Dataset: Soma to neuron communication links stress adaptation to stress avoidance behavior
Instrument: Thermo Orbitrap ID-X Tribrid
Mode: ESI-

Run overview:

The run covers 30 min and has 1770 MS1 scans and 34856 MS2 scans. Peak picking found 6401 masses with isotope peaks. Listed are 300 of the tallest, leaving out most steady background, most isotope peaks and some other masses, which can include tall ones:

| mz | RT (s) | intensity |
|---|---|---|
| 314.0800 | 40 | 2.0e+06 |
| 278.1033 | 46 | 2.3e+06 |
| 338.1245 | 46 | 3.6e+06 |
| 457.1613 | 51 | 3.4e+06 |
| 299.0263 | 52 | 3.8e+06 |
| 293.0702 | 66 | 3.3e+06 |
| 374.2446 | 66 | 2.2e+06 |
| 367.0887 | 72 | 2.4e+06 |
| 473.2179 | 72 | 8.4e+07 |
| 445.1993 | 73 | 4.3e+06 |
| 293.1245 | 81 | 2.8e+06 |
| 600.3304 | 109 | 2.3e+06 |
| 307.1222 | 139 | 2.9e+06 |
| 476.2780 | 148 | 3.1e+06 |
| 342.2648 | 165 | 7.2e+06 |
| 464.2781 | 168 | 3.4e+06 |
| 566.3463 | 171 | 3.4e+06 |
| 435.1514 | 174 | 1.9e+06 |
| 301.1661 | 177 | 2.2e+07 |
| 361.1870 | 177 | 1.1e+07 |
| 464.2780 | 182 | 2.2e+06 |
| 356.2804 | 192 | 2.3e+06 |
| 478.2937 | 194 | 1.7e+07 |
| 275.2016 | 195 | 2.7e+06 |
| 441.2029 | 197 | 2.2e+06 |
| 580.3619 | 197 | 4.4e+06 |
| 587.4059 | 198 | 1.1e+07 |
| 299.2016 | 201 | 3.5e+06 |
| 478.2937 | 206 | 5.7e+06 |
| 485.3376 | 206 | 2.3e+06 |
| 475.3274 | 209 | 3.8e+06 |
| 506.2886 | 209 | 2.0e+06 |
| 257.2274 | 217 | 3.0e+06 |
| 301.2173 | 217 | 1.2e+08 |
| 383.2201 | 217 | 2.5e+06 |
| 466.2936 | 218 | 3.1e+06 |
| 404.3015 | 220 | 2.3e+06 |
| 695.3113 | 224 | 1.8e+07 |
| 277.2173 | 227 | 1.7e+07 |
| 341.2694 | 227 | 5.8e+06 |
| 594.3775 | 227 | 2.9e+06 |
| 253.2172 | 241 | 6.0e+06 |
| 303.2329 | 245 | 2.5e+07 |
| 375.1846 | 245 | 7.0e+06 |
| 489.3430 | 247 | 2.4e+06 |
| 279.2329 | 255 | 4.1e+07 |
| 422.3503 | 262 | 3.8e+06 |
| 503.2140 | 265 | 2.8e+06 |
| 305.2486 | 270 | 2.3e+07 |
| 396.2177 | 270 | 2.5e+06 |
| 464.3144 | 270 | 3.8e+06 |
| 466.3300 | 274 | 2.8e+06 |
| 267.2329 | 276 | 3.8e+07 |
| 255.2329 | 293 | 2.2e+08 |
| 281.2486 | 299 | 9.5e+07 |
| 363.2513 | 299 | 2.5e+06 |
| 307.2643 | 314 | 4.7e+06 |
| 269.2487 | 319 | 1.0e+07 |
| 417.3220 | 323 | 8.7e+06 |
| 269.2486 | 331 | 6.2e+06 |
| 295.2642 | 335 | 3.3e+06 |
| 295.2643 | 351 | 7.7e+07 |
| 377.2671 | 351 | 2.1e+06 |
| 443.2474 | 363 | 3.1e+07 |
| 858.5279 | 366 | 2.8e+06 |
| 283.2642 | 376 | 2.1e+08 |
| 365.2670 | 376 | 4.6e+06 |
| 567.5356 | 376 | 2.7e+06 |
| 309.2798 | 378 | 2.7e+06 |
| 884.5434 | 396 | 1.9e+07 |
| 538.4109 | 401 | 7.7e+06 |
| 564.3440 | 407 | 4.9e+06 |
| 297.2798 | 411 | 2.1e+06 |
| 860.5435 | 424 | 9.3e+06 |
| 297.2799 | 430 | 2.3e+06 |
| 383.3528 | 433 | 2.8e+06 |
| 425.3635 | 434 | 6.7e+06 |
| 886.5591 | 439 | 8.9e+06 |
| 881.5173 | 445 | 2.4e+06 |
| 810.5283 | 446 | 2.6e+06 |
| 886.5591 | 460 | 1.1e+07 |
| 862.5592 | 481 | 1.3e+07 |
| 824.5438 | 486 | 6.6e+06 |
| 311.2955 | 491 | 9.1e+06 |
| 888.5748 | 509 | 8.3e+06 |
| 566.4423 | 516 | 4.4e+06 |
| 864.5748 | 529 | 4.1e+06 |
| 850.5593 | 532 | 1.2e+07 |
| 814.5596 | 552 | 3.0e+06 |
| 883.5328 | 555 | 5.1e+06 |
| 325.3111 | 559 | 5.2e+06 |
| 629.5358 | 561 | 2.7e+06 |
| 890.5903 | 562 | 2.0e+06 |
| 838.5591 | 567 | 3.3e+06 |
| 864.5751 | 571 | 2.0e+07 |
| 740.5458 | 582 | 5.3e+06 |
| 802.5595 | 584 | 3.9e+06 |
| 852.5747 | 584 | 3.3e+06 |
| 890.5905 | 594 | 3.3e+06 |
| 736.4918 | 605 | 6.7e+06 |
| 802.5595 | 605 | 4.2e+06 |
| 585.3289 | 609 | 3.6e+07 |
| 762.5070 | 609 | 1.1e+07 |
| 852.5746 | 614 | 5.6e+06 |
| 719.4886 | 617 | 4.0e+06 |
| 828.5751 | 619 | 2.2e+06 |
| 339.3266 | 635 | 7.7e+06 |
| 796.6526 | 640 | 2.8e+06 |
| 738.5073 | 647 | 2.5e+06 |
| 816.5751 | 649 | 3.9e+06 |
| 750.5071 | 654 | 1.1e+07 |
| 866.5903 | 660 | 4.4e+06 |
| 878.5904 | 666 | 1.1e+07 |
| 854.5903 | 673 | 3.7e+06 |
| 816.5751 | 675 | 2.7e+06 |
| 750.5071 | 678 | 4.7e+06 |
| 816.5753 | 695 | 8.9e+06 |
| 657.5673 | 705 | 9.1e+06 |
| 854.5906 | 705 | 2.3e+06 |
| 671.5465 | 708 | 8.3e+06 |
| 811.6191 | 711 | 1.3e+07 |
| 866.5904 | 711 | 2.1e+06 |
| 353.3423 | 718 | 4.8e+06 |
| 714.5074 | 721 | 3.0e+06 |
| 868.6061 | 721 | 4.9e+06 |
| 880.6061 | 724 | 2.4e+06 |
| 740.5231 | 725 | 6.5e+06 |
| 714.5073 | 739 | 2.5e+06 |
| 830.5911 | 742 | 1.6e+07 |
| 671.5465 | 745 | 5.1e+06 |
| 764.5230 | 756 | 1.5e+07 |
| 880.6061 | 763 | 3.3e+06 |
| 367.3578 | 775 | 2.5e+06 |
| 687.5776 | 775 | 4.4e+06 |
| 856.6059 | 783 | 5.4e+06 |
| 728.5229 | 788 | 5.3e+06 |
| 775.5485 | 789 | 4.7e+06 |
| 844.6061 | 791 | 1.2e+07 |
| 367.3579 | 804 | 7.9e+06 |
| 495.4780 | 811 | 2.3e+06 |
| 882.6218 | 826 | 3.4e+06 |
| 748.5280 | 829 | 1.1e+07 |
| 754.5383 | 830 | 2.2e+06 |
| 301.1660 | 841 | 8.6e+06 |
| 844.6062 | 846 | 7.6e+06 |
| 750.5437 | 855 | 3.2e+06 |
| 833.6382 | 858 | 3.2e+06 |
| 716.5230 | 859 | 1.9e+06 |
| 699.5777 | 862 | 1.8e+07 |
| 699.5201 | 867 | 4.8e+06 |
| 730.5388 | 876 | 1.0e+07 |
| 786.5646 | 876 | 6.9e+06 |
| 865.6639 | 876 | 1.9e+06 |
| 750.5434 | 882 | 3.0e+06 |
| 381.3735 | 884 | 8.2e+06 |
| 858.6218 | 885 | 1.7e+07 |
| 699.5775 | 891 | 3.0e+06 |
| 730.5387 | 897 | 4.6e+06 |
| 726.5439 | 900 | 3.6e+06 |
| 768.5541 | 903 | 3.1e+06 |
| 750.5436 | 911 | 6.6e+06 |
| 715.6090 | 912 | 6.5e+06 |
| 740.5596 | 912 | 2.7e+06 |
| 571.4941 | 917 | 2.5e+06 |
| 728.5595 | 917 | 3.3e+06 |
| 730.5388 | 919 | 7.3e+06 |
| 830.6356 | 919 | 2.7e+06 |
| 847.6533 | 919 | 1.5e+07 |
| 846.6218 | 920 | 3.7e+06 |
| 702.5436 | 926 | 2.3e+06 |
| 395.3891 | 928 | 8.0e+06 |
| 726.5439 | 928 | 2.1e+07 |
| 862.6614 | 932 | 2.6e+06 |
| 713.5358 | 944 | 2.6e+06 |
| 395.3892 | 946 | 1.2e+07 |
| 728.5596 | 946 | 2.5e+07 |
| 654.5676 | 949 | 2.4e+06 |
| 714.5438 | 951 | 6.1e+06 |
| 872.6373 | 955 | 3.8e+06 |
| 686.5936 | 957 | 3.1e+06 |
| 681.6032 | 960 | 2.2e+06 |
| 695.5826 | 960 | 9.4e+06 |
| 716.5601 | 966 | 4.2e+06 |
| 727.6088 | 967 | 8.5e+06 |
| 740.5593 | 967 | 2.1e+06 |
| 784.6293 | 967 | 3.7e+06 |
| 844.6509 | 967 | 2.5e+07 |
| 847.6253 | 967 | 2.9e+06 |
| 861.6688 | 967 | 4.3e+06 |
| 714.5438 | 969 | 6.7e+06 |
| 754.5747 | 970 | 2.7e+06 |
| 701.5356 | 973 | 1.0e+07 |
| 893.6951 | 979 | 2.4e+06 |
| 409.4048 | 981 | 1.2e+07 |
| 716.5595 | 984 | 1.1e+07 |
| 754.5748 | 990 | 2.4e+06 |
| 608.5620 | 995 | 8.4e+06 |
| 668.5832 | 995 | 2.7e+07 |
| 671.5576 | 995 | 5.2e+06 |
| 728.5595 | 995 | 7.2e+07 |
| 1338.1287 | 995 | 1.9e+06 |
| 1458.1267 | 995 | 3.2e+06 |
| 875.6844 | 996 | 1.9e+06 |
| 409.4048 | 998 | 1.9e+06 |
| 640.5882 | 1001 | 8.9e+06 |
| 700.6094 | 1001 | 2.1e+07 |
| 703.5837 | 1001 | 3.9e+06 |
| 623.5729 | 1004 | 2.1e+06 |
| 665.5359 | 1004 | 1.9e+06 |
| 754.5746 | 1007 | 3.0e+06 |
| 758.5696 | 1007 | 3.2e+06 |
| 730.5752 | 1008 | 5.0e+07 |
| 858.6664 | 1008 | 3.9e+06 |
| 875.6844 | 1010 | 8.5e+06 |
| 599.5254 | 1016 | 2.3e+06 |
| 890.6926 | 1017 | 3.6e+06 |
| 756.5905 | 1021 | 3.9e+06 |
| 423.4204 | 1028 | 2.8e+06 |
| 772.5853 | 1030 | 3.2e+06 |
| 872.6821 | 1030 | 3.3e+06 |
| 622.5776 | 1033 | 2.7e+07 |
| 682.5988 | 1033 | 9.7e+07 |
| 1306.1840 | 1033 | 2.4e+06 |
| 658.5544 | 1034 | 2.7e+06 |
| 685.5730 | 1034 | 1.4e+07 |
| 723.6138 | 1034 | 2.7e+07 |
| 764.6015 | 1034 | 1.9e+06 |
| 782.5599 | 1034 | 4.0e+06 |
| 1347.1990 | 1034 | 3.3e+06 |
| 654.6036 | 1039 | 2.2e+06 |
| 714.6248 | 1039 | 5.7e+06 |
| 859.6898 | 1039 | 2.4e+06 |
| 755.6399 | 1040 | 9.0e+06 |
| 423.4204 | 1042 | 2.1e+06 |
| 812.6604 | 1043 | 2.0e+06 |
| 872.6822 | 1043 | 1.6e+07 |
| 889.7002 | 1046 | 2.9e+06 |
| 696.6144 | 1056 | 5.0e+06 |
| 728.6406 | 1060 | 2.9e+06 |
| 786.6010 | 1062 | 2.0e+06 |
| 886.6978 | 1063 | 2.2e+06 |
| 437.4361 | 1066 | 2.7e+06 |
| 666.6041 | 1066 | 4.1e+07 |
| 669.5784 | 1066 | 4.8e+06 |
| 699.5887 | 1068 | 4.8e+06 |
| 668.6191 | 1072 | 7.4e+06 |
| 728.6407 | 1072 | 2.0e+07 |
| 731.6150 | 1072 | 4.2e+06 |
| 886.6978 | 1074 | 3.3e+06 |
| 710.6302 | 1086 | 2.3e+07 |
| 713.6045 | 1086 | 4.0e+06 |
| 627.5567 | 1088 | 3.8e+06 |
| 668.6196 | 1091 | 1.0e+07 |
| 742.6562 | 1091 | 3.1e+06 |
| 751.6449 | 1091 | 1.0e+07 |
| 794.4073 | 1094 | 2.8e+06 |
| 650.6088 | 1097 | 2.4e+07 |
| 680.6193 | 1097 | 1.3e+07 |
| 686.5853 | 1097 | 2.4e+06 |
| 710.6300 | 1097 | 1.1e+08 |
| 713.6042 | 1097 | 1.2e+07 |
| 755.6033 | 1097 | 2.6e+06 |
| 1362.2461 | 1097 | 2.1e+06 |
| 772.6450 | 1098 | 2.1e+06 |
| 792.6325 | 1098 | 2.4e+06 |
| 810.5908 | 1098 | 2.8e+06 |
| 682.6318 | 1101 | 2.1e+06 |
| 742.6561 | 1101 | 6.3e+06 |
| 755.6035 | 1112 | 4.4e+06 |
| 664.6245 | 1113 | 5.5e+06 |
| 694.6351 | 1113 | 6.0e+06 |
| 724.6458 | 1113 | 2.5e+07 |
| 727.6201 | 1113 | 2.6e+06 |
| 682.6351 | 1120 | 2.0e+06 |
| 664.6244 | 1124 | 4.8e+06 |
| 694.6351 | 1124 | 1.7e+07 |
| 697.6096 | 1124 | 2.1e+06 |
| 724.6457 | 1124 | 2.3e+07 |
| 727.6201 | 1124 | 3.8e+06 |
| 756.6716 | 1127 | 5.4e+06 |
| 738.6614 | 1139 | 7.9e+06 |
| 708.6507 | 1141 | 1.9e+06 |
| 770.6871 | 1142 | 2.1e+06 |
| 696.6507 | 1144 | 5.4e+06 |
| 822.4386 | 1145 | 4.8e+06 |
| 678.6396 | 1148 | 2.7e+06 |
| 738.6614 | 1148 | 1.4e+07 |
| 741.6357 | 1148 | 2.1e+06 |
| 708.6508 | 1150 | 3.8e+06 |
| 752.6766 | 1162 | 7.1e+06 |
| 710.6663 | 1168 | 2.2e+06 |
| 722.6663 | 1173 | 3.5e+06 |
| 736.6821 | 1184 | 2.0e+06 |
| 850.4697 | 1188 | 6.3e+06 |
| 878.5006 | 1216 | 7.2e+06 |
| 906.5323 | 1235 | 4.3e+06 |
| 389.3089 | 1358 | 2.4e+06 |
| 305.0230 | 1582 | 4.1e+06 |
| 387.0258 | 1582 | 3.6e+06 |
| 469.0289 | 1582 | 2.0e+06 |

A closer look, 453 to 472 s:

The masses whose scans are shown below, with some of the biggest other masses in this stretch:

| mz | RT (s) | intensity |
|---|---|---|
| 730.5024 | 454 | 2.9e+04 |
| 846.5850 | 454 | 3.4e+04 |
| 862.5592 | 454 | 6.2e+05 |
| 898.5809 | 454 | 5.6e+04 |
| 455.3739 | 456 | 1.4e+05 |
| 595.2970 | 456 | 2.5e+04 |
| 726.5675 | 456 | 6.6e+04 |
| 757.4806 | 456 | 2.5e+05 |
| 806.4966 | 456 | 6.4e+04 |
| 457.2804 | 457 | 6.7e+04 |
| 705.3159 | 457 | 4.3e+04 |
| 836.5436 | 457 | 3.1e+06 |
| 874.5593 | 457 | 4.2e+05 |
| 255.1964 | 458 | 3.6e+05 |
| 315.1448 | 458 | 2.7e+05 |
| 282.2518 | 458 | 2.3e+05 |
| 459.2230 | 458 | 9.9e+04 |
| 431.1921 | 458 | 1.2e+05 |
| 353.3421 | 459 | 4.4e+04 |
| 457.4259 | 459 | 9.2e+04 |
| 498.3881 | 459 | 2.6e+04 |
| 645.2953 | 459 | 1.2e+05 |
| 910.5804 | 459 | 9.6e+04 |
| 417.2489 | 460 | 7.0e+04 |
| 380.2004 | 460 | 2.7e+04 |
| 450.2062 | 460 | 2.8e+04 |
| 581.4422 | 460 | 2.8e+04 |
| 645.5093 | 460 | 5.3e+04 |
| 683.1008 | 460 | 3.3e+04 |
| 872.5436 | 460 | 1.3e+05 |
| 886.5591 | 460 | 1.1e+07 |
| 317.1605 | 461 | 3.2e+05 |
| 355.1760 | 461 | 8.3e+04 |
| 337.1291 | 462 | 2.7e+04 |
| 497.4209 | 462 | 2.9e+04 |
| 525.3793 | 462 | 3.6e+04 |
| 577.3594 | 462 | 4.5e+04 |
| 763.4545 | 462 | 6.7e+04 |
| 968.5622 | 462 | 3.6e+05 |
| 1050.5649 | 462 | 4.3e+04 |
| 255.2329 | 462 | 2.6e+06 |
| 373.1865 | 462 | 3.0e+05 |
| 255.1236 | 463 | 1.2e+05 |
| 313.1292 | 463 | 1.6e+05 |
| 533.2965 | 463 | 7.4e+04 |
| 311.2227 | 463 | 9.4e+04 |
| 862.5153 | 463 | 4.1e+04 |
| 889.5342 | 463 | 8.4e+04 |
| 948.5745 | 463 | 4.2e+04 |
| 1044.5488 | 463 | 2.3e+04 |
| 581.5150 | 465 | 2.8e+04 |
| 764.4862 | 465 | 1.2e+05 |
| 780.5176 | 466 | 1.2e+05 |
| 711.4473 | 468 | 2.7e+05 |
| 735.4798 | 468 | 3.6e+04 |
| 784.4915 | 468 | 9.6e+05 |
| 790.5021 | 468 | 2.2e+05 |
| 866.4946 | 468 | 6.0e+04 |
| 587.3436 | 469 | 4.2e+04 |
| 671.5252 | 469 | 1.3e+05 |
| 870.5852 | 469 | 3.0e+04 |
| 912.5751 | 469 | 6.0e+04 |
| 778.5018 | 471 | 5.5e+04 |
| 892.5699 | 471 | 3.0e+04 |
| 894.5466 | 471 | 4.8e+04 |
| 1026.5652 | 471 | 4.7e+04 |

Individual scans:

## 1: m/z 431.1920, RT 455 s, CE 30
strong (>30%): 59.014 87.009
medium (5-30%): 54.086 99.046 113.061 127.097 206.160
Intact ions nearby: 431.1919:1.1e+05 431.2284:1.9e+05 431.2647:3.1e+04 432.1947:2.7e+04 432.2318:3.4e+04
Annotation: Composition C20H31O10-; not identified further.
Peaks:
113.061 C6H9O2-
99.046 C5H7O2-
87.009 C3H3O3-
59.014 C2H3O2-

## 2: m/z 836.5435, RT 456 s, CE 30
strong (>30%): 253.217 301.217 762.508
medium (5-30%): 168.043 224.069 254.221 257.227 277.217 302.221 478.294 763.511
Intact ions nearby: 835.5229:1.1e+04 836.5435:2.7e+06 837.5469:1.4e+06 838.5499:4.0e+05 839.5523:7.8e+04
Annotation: Lipid: PC 16:1_20:5 (C44H76NO8P, [M+CH3COO]-). Chain lengths come from the fragments; sn-positions and double-bond positions are open.
Peaks:
762.508 C43H73NO8P- (loss of C3H6O2)
478.294 C23H45NO7P-
301.217 C20H29O2-
277.217 C18H29O2-
257.227 C19H29-
253.217 C16H29O2-
224.069 C7H15NO5P-
168.043 C4H11NO4P-

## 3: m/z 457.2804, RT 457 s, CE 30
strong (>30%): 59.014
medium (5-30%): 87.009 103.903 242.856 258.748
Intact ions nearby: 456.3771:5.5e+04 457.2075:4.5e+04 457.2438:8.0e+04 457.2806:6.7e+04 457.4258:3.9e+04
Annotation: Composition C24H41O8-; not identified further.
Peaks:
87.009 C3H3O3-
59.014 C2H3O2-

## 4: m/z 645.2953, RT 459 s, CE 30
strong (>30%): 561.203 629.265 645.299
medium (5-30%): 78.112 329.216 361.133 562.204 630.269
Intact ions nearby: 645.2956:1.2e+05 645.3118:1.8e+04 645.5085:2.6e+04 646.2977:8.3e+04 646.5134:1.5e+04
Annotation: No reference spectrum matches. Formula candidates: C31H51O10P2-, score 0.52. If right, neutral C31H52O10P2, [M-H]-. Assuming C31H51O10P2-: fragments: 629.265 C30H47O10P2-, 561.203 C25H39O10P2-, 361.133 C16H27O5P2-.

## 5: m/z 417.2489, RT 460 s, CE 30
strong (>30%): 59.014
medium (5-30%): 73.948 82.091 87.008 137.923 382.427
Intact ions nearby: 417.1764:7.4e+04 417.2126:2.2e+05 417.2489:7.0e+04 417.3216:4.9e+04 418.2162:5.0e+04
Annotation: Best ion formula, uncertain: C21H37O8-. The spectrum may be mixed.
Peaks:
87.008 C3H3O3-
59.014 C2H3O2-

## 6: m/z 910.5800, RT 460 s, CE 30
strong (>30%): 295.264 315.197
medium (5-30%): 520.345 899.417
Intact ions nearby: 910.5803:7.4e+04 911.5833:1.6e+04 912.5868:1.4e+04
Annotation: Best ion formula, uncertain: C49H85NO12P-. This ion alone may not settle the call.
Peaks:
315.197 C20H27O3-
295.264 C19H35O2-

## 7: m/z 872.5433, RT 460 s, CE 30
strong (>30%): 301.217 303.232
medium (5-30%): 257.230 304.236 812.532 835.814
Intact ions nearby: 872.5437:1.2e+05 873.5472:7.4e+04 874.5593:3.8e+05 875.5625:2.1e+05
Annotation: Composition C49H79NO10P-; not identified further.

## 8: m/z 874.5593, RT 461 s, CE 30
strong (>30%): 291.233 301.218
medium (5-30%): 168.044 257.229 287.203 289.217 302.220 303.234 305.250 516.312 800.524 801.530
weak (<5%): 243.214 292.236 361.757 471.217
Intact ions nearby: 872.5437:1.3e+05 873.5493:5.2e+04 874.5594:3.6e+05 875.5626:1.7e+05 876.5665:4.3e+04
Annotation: Lipid: PC 19:3_20:5 (C47H78NO8P, [M+CH3COO]-).
Peaks:
800.524 C46H75NO8P- (loss of C3H6O2)
303.234 C20H31O2-
301.218 C20H29O2-
291.233 C19H31O2-
289.217 C19H29O2-
168.044 C4H11NO4P-

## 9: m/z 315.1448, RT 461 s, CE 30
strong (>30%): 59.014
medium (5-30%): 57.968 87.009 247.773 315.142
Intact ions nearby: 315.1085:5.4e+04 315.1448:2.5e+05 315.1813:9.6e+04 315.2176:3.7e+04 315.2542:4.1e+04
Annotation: Composition C15H23O7-; not identified further. A better scan would help confirm this.
Peaks:
315.142 C15H23O7- (precursor)
87.009 C3H3O3-
59.014 C2H3O2-

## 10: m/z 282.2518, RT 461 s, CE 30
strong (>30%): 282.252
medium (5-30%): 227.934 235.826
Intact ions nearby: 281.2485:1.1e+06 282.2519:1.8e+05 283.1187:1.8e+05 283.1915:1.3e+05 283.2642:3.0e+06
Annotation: Best ion formula, uncertain: C18H33O2-. The selected precursor is its M+1 isotope peak.

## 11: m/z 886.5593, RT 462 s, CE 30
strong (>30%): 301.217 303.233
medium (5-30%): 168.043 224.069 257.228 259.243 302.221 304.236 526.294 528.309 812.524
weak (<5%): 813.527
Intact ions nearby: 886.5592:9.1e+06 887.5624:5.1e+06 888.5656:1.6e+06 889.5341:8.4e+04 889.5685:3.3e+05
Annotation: Level 3: PC 20:4_20:5 | C48H78NO8P | [M+CH3COO]-.
Peaks:
812.524 C47H75NO8P- (loss of C3H6O2)
528.309 C27H47NO7P-
526.294 C27H45NO7P-
303.233 C20H31O2-
301.217 C20H29O2-
259.243 C19H31-
257.228 C19H29-
224.069 C7H15NO5P-
168.043 C4H11NO4P-

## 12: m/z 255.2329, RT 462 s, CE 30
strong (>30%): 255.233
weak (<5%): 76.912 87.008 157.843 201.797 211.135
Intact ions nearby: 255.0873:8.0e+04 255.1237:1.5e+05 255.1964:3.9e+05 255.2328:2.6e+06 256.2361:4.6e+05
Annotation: Best ion formula, uncertain: C16H31O2-. A better scan would help confirm this.

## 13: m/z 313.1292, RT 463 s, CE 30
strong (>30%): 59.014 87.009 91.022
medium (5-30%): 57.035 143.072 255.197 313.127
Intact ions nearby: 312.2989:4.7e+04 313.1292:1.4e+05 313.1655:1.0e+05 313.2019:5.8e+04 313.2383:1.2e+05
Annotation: Best ion formula, uncertain: C15H21O7-. A better scan would help confirm this. The spectrum may be mixed.
Peaks:
313.127 C15H21O7- (precursor)
143.072 C7H11O3-
87.009 C3H3O3-
59.014 C2H3O2-
57.035 C3H5O-

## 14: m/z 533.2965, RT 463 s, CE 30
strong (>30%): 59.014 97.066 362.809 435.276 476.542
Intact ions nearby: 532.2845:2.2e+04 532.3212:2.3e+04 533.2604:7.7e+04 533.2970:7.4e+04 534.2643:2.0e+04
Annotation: Best ion formula, uncertain: C26H45O11-. The spectrum may be mixed.
Peaks:
435.276 C25H39O6-
97.066 C6H9O-
59.014 C2H3O2-

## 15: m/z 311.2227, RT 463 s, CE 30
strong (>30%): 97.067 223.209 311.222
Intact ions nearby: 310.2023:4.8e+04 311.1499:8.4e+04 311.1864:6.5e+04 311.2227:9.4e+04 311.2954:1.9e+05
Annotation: Composition C18H31O4-; not identified further. A better scan would help confirm this. The spectrum may be mixed.

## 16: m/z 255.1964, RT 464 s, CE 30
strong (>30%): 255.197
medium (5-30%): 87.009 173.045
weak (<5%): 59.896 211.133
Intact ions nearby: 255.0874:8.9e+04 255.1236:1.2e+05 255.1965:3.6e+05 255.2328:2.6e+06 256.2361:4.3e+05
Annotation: Best ion formula, uncertain: C15H27O3-. The spectrum may be mixed.
Peaks:
255.197 C15H27O3- (precursor)
211.133 C12H19O3- (loss of C3H8)
87.009 C3H3O3-

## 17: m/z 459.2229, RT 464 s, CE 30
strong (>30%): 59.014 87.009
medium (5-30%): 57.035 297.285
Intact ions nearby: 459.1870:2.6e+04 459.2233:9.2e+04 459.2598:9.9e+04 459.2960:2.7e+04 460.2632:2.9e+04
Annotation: Best ion formula, uncertain: C22H35O10-. A better scan would help confirm this. The spectrum may be mixed.
Peaks:
87.009 C3H3O3-
59.014 C2H3O2-
57.035 C3H5O-

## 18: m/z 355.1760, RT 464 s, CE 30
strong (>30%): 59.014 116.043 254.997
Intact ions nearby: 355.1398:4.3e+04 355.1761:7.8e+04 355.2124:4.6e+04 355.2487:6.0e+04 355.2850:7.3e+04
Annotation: Best ion formula, uncertain: C18H27O7-. A better scan would help confirm this. The spectrum may be mixed.

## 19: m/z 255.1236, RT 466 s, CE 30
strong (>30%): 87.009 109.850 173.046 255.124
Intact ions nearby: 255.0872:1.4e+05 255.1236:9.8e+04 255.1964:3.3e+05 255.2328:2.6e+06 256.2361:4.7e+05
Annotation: Best ion formula, uncertain: C13H19O5-. A better scan would help confirm this. The spectrum may be mixed.
Peaks:
255.124 C13H19O5- (precursor)
173.046 C7H9O5- (loss of C6H10)
87.009 C3H3O3-

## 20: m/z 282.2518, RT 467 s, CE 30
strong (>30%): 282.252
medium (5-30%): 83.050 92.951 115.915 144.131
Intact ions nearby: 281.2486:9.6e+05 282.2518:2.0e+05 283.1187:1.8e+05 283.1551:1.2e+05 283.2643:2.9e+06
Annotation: Composition C18H33O2-; not identified further. The selected precursor is its M+1 isotope peak.

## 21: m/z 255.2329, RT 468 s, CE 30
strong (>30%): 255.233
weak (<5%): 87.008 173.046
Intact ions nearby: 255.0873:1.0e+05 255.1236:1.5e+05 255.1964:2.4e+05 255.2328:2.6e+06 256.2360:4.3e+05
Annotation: Best ion formula, uncertain: C16H31O2-. A better scan would help confirm this.

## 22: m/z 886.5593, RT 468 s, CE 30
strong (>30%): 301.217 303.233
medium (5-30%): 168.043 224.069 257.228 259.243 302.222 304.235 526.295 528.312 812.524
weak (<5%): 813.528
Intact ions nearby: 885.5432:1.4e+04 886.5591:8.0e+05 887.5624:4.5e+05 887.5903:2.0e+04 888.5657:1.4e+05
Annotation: PC 20:4_20:5, C48H78NO8P, [M+CH3COO]-; phosphatidylcholine by its class-specific fragments. Chain lengths come from the fragments; sn-positions and double-bond positions are open.
Peaks:
812.524 C47H75NO8P- (loss of C3H6O2)
526.295 C27H45NO7P-
303.233 C20H31O2-
301.217 C20H29O2-
259.243 C19H31-
257.228 C19H29-
224.069 C7H15NO5P-
168.043 C4H11NO4P-

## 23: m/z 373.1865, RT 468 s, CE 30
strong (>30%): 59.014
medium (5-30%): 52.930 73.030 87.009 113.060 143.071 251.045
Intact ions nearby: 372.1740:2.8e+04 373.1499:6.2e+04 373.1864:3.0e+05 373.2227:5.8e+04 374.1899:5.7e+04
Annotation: Composition C18H29O8-; not identified further.
Peaks:
143.071 C7H11O3-
113.060 C6H9O2-
87.009 C3H3O3-
73.030 C3H5O2-
59.014 C2H3O2-

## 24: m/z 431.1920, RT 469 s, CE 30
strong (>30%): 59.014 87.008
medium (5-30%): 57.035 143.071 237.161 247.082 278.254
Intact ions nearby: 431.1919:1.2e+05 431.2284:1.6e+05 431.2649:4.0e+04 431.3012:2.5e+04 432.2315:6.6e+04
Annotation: Composition C20H31O10-; not identified further.
Peaks:
247.082 C10H15O7-
143.071 C7H11O3-
87.008 C3H3O3-
59.014 C2H3O2-
57.035 C3H5O-

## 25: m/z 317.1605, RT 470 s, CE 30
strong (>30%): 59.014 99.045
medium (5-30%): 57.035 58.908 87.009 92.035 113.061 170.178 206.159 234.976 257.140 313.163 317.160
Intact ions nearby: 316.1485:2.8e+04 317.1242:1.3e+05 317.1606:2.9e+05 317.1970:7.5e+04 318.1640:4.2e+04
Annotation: Best ion formula, uncertain: C15H25O7-.
Peaks:
317.160 C15H25O7- (precursor)
257.140 C13H21O5- (loss of C2H4O2)
113.061 C6H9O2-
99.045 C5H7O2-
87.009 C3H3O3-
59.014 C2H3O2-
57.035 C3H5O-

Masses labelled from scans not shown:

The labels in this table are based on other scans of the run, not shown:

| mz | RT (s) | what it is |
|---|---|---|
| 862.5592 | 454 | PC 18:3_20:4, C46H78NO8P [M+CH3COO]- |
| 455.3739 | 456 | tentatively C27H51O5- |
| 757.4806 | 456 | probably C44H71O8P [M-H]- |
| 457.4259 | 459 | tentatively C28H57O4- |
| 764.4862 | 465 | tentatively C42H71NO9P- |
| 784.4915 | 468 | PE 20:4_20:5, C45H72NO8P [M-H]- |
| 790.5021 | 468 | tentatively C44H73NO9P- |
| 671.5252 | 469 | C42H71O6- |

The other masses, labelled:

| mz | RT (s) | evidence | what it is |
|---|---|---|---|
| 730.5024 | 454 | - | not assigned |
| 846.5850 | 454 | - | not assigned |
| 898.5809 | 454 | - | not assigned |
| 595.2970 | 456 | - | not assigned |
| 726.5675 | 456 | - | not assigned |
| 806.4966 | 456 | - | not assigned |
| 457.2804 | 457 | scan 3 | C24H41O8- |
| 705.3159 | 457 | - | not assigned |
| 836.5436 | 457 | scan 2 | PC 16:1_20:5, C44H76NO8P [M+CH3COO]- |
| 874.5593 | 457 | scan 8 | PC 19:3_20:5, C47H78NO8P [M+CH3COO]- |
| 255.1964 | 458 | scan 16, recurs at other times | tentatively C15H27O3- (the spectrum may be mixed) (perhaps background, or a peak's tail) |
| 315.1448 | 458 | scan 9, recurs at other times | probably C15H23O7- (perhaps background, or a peak's tail) |
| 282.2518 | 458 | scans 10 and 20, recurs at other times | perhaps an isotope peak of C18H33O2- (perhaps background, or a peak's tail) |
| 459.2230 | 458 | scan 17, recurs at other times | tentatively C22H35O10- (the spectrum may be mixed) (perhaps background, or a peak's tail) |
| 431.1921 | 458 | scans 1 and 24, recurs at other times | C20H31O10- (perhaps background, or a peak's tail) |
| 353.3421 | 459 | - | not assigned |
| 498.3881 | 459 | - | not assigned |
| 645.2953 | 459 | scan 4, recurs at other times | not assigned (perhaps background, or a peak's tail) |
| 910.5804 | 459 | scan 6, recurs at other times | tentatively C49H85NO12P- (perhaps background, or a peak's tail) |
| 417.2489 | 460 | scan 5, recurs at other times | tentatively C21H37O8- (the spectrum may be mixed) (perhaps background, or a peak's tail) |
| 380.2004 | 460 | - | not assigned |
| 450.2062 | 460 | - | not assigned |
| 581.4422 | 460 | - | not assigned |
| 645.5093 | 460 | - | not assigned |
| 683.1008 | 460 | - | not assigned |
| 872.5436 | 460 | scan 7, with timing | probably [M+HCOO]- of the molecule that gives 886.5591 (PC 20:4_20:5) |
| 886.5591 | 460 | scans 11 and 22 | PC 20:4_20:5, C48H78NO8P [M+CH3COO]- |
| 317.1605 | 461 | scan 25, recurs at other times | tentatively C15H25O7- (perhaps background, or a peak's tail) |
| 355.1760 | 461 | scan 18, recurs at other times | tentatively C18H27O7- (the spectrum may be mixed) (perhaps background, or a peak's tail) |
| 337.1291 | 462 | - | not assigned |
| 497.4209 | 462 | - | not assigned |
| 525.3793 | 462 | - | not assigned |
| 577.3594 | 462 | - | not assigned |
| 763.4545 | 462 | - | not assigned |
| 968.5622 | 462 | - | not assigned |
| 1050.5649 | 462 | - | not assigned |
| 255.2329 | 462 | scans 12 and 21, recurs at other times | tentatively C16H31O2- (perhaps background, or a peak's tail) |
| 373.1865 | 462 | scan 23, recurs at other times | C18H29O8- (perhaps background, or a peak's tail) |
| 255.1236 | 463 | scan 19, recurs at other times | tentatively C13H19O5- (the spectrum may be mixed) (perhaps background, or a peak's tail) |
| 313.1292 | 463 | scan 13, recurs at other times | tentatively C15H21O7- (the spectrum may be mixed) (perhaps background, or a peak's tail) |
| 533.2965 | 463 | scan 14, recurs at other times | tentatively C26H45O11- (the spectrum may be mixed) (perhaps background, or a peak's tail) |
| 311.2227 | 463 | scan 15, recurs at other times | probably C18H31O4- (the spectrum may be mixed) (perhaps background, or a peak's tail) |
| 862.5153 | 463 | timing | probably [M+Cl]- of the molecule that gives 886.5591 (PC 20:4_20:5) |
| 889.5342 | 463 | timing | probably [M+NO3]- of the molecule that gives 886.5591 (PC 20:4_20:5) |
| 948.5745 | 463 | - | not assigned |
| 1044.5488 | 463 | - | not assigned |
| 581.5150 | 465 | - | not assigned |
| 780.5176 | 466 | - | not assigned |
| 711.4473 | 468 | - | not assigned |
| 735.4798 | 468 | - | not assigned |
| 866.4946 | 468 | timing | probably [M-H+CH3COONa]- of the molecule that gives 784.4915 (PE 20:4_20:5) |
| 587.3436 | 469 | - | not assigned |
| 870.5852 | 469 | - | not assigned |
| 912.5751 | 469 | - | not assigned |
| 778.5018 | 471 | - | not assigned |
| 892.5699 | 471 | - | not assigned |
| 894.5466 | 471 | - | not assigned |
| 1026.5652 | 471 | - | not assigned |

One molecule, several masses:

- At 460 s, 4 masses probably come from one molecule, PC 20:4_20:5 (C48H78NO8P): 886.5591 [M+CH3COO]-, 872.5436 [M+HCOO]-, 862.5153 [M+Cl]- and 889.5342 [M+NO3]-.
- At 468 s, 2 masses probably come from one molecule, PE 20:4_20:5 (C45H72NO8P): 784.4915 [M-H]- and 866.4946 [M-H+CH3COONa]-.